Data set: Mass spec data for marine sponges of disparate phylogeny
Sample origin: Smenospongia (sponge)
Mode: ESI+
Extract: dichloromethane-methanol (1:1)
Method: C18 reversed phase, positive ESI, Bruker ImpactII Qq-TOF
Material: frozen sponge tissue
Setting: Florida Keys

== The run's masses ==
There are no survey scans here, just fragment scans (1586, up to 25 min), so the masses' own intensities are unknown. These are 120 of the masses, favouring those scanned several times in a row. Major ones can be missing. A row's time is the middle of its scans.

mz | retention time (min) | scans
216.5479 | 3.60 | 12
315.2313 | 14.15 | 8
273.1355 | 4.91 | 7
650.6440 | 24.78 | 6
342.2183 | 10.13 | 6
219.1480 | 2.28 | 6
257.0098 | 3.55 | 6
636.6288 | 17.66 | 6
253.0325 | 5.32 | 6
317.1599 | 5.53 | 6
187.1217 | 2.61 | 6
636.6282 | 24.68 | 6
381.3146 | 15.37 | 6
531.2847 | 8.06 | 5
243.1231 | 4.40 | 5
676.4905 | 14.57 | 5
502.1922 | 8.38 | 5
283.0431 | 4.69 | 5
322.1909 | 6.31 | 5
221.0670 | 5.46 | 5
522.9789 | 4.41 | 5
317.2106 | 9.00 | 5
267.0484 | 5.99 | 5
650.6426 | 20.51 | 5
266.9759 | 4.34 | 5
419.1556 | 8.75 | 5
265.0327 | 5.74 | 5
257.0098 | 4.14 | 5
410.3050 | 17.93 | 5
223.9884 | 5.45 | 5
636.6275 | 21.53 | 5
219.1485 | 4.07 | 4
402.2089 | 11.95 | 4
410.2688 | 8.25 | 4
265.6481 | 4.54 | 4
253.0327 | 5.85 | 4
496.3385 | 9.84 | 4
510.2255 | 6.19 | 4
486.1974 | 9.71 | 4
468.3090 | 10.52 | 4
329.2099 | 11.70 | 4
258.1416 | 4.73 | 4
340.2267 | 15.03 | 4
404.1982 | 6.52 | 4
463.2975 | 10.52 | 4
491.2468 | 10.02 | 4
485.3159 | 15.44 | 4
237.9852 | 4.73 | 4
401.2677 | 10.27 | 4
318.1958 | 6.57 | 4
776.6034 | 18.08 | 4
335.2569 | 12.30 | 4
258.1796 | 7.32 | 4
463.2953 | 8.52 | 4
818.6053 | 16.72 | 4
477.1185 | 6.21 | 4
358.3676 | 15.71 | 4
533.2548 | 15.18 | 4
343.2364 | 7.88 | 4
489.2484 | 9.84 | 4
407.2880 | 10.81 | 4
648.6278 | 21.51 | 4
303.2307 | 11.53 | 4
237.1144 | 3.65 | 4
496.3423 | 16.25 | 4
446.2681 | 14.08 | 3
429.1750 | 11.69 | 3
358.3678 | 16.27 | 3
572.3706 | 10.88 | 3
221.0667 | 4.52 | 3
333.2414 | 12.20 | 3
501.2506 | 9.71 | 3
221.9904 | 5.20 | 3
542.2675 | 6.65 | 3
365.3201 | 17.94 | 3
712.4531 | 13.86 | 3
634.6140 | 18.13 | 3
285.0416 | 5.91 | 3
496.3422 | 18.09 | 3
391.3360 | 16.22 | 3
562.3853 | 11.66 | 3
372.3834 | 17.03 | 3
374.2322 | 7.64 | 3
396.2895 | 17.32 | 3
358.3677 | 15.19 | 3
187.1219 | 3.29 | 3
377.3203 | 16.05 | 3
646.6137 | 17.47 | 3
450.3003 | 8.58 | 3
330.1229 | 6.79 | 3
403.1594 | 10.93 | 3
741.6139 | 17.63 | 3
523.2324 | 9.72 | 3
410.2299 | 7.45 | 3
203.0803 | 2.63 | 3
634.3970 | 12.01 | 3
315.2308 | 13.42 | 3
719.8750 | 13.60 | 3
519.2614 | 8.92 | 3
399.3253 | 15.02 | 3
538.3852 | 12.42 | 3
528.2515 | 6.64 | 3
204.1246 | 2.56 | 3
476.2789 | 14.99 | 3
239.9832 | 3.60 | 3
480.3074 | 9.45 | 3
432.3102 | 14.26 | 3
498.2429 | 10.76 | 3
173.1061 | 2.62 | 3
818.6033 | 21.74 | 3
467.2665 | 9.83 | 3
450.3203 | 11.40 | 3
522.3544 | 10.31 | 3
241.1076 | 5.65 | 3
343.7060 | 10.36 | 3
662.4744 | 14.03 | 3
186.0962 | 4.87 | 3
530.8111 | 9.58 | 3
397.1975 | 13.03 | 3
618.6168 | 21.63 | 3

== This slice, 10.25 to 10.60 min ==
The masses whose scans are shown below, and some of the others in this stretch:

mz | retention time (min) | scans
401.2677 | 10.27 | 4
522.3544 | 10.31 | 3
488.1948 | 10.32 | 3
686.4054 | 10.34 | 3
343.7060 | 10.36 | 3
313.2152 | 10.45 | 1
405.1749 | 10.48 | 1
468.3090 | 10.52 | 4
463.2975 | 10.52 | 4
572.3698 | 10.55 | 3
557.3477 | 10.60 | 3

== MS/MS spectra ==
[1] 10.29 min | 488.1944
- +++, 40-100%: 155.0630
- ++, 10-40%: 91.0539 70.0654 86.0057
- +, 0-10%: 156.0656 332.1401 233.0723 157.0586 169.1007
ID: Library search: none. No formula scored well. Low-mass fragments fit 91.0539 C7H7+, 70.0654 C4H8N+. Commonly read as 91.0539 (benzyl or tropylium), 70.0654 (proline immonium), though other structures fit.

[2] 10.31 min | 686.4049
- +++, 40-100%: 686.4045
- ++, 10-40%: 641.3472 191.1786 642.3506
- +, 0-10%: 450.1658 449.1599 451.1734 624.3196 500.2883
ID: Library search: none. Tentative formulas, best first: C42H56NO7+, score 0.22. Mass differences fit C2H7N to 641.3472.

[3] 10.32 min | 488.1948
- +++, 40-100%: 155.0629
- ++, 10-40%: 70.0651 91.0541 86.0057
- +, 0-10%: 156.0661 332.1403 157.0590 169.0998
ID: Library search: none. No formula scored well. Low-mass fragments fit 91.0541 C7H7+, 70.0651 C4H8N+. Commonly read as 70.0651 (proline immonium), though other structures fit.

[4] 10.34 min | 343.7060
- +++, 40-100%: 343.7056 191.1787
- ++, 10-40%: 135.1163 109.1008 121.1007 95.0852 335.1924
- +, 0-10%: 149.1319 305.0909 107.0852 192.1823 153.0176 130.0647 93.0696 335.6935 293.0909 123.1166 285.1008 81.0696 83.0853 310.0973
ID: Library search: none. No formula scored well. Low-mass fragments fit 135.1163 C10H15+, 130.0647 C9H8N+, 123.1166 C9H15+, 121.1007 C9H13+, 109.1008 C8H13+, 107.0852 C8H11+, 95.0852 C7H11+, 93.0696 C7H9+, 81.0696 C6H9+.

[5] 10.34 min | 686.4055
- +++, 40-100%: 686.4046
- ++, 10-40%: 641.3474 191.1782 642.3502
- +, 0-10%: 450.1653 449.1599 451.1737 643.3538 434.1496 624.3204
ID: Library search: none. Tentative formulas, best first: C42H56NO7+, score 0.18. Mass differences fit C2H7N to 641.3474.

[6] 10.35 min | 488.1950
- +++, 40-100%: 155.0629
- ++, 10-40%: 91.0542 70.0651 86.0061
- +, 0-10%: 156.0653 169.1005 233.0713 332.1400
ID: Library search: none. No formula scored well. Low-mass fragments fit 169.1005 C13H13+, 91.0542 C7H7+, 70.0651 C4H8N+. Commonly read as 91.0542 (benzyl or tropylium), 70.0651 (proline immonium), though other structures fit.

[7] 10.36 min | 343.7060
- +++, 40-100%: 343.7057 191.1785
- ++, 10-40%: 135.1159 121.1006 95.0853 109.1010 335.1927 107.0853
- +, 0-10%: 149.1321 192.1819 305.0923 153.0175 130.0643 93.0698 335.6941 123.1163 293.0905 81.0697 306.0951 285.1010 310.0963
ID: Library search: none. No formula scored well. Low-mass fragments fit 135.1159 C10H15+, 130.0643 C9H8N+, 123.1163 C9H15+, 121.1006 C9H13+, 109.1010 C8H13+, 107.0853 C8H11+, 95.0853 C7H11+, 93.0698 C7H9+, 81.0697 C6H9+.

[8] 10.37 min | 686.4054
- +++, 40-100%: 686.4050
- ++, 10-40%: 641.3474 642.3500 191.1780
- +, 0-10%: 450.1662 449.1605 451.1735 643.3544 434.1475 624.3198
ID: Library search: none. Tentative formulas, best first: C42H56NO7+, score 0.17. Mass differences fit C2H7N to 641.3474.

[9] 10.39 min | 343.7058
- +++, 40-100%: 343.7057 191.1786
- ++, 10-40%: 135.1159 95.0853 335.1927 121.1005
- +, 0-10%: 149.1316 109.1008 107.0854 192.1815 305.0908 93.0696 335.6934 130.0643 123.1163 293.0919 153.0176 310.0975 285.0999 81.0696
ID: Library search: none. No formula scored well. Low-mass fragments fit 135.1159 C10H15+, 130.0643 C9H8N+, 123.1163 C9H15+, 121.1005 C9H13+, 109.1008 C8H13+, 107.0854 C8H11+, 95.0853 C7H11+, 93.0696 C7H9+.

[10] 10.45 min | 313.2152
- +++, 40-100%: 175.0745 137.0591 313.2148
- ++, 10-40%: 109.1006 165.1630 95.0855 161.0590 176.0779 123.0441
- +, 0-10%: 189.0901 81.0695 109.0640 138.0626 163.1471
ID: Composition C21H29O2+; not identified further. Estimated probability 0.97.
Peak formulas, by exact mass: m/z 81.0695 C6H9+; m/z 95.0855 C7H11+; m/z 109.0640 C7H9O+; m/z 109.1006 C8H13+; m/z 123.0441 C7H7O2+; m/z 137.0591 C8H9O2+; m/z 161.0590 C10H9O2+; m/z 163.1471 C12H19+; m/z 165.1630 C12H21+; m/z 175.0745 C11H11O2+; m/z 189.0901 C12H13O2+; m/z 313.2148 C21H29O2+ precursor

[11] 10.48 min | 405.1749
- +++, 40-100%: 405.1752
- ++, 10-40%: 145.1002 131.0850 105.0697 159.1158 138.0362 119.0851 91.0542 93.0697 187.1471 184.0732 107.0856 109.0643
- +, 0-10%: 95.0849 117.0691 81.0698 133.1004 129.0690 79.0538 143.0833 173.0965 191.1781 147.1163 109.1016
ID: Formula only (level 4): C18H28O10, [M+H]+.
Peak formulas, by exact mass: m/z 79.0538 C6H7+; m/z 81.0698 C6H9+; m/z 91.0542 C7H7+; m/z 93.0697 C7H9+; m/z 95.0849 C7H11+; m/z 105.0697 C8H9+; m/z 107.0856 C8H11+; m/z 109.0643 C7H9O+; m/z 109.1016 C8H13+; m/z 117.0691 C9H9+; m/z 119.0851 C9H11+; m/z 129.0690 C10H9+; m/z 131.0850 C10H11+; m/z 133.1004 C10H13+; m/z 145.1002 C11H13+; m/z 147.1163 C11H15+; m/z 159.1158 C12H15+; m/z 173.0965 C12H13O+; m/z 187.1471 C14H19+; m/z 405.1752 C18H29O10+ precursor

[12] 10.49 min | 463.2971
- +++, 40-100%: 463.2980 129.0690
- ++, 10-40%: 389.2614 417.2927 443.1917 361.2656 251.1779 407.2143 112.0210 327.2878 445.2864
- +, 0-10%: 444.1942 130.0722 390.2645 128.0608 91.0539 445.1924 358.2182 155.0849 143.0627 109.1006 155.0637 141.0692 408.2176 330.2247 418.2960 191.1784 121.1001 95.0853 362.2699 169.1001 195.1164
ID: Likely formula C26H42N2O3S ([M+H]+, ion C26H43N2O3S+). Estimated probability 0.79.
Peak formulas, by exact mass: m/z 91.0539 C7H7+; m/z 95.0853 C7H11+; m/z 109.1006 C8H13+; m/z 112.0210 C5H6NS+; m/z 121.1001 C9H13+; m/z 129.0690 C10H9+; m/z 141.0692 C11H9+; m/z 143.0627 C6H11N2S+; m/z 155.0637 C7H11N2S+; m/z 155.0849 C12H11+; m/z 169.1001 C13H13+; m/z 327.2878 C20H39O3+; m/z 330.2247 C21H32NS+; m/z 358.2182 C22H32NOS+; m/z 361.2656 C22H37N2S+; m/z 389.2614 C23H37N2OS+ (C3H6O2 lost); m/z 417.2927 C25H41N2OS+ (CH2O2 lost); m/z 445.2864 C26H41N2O2S+ (H2O lost); m/z 463.2980 C26H43N2O3S+ precursor

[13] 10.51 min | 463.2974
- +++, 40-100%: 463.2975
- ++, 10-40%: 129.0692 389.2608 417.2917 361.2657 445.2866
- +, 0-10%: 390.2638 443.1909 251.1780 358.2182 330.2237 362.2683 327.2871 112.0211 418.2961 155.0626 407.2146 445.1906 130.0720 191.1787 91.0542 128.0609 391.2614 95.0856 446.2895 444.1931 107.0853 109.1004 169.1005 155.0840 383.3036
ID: Likely formula C26H42N2O3S ([M+H]+, ion C26H43N2O3S+). Estimated probability 0.80.
Peak formulas, by exact mass: m/z 91.0542 C7H7+; m/z 95.0856 C7H11+; m/z 107.0853 C8H11+; m/z 109.1004 C8H13+; m/z 112.0211 C5H6NS+; m/z 129.0692 C10H9+; m/z 155.0626 C7H11N2S+; m/z 169.1005 C13H13+; m/z 327.2871 C20H39O3+; m/z 330.2237 C21H32NS+; m/z 358.2182 C22H32NOS+; m/z 361.2657 C22H37N2S+; m/z 383.3036 C25H39N2O+ (CH4O2S lost); m/z 389.2608 C23H37N2OS+ (C3H6O2 lost); m/z 417.2917 C25H41N2OS+ (CH2O2 lost); m/z 445.2866 C26H41N2O2S+ (H2O lost); m/z 463.2975 C26H43N2O3S+ precursor

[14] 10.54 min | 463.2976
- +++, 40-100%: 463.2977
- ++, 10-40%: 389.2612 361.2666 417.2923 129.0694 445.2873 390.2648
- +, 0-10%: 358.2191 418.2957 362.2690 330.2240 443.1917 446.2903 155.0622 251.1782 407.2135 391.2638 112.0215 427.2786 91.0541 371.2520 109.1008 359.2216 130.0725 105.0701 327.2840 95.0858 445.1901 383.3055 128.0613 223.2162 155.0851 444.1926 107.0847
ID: Likely formula C26H42N2O3S ([M+H]+, ion C26H43N2O3S+). Estimated probability 0.80.
Peak formulas, by exact mass: m/z 91.0541 C7H7+; m/z 95.0858 C7H11+; m/z 105.0701 C8H9+; m/z 107.0847 C8H11+; m/z 109.1008 C8H13+; m/z 112.0215 C5H6NS+; m/z 129.0694 C10H9+; m/z 155.0851 C12H11+; m/z 223.2162 C14H27N2+; m/z 330.2240 C21H32NS+; m/z 358.2191 C22H32NOS+; m/z 361.2666 C22H37N2S+; m/z 371.2520 C23H35N2S+ (C3H8O3 lost); m/z 383.3055 C25H39N2O+ (CH4O2S lost); m/z 389.2612 C23H37N2OS+ (C3H6O2 lost); m/z 417.2923 C25H41N2OS+ (CH2O2 lost); m/z 427.2786 C26H39N2OS+ (2 H2O lost); m/z 445.2873 C26H41N2O2S+ (H2O lost); m/z 463.2977 C26H43N2O3S+ precursor

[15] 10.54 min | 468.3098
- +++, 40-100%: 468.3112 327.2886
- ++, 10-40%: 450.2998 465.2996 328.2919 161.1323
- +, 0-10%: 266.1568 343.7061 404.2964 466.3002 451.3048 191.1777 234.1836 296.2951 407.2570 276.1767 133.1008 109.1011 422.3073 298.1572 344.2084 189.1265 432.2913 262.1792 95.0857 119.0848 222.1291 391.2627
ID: [M+H]+ of LPE 17:0, C22H46NO7P (rule-based lipid annotation). Branching and the place of the chain on the backbone are not determined.
Peak formulas, by exact mass: m/z 95.0857 C7H11+; m/z 109.1011 C8H13+; m/z 119.0848 C9H11+; m/z 133.1008 C10H13+; m/z 161.1323 C12H17+; m/z 189.1265 C13H17O+; m/z 234.1836 C15H24NO+; m/z 296.2951 C19H38NO+; m/z 327.2886 C20H39O3+; m/z 468.3112 C22H47NO7P+ precursor

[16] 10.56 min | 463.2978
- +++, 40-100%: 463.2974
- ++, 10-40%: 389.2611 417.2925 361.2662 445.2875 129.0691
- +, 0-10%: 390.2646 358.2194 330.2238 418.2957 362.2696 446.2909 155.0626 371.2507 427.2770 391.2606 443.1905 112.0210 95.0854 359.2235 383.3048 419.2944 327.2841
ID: Likely formula C26H42N2O3S ([M+H]+, ion C26H43N2O3S+). Estimated probability 0.79.
Peak formulas, by exact mass: m/z 95.0854 C7H11+; m/z 112.0210 C5H6NS+; m/z 129.0691 C10H9+; m/z 155.0626 C7H11N2S+; m/z 330.2238 C21H32NS+; m/z 358.2194 C22H32NOS+; m/z 361.2662 C22H37N2S+; m/z 371.2507 C23H35N2S+ (C3H8O3 lost); m/z 383.3048 C25H39N2O+ (CH4O2S lost); m/z 389.2611 C23H37N2OS+ (C3H6O2 lost); m/z 417.2925 C25H41N2OS+ (CH2O2 lost); m/z 427.2770 C26H39N2OS+ (2 H2O lost); m/z 445.2875 C26H41N2O2S+ (H2O lost); m/z 463.2974 C26H43N2O3S+ precursor

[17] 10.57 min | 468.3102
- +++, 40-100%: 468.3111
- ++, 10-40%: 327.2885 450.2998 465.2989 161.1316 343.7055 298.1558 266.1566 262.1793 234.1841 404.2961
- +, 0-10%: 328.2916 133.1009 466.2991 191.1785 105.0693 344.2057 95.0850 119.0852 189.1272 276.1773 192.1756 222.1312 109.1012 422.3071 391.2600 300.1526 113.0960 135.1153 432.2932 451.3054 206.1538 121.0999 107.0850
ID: Composition C29H42NO4+; not identified further.

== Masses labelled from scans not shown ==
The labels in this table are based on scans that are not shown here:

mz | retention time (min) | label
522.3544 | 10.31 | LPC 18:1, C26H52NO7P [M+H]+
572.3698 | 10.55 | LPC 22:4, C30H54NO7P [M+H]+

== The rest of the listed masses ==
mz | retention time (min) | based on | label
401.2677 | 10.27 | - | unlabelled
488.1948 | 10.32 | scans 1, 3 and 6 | unlabelled
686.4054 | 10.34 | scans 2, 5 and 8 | unlabelled
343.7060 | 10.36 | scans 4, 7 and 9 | unlabelled
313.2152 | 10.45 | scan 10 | C21H29O2+
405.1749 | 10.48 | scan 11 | probably C18H28O10 [M+H]+
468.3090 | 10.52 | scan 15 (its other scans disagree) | LPE 17:0, C22H46NO7P [M+H]+
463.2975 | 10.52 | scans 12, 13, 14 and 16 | probably C26H42N2O3S [M+H]+
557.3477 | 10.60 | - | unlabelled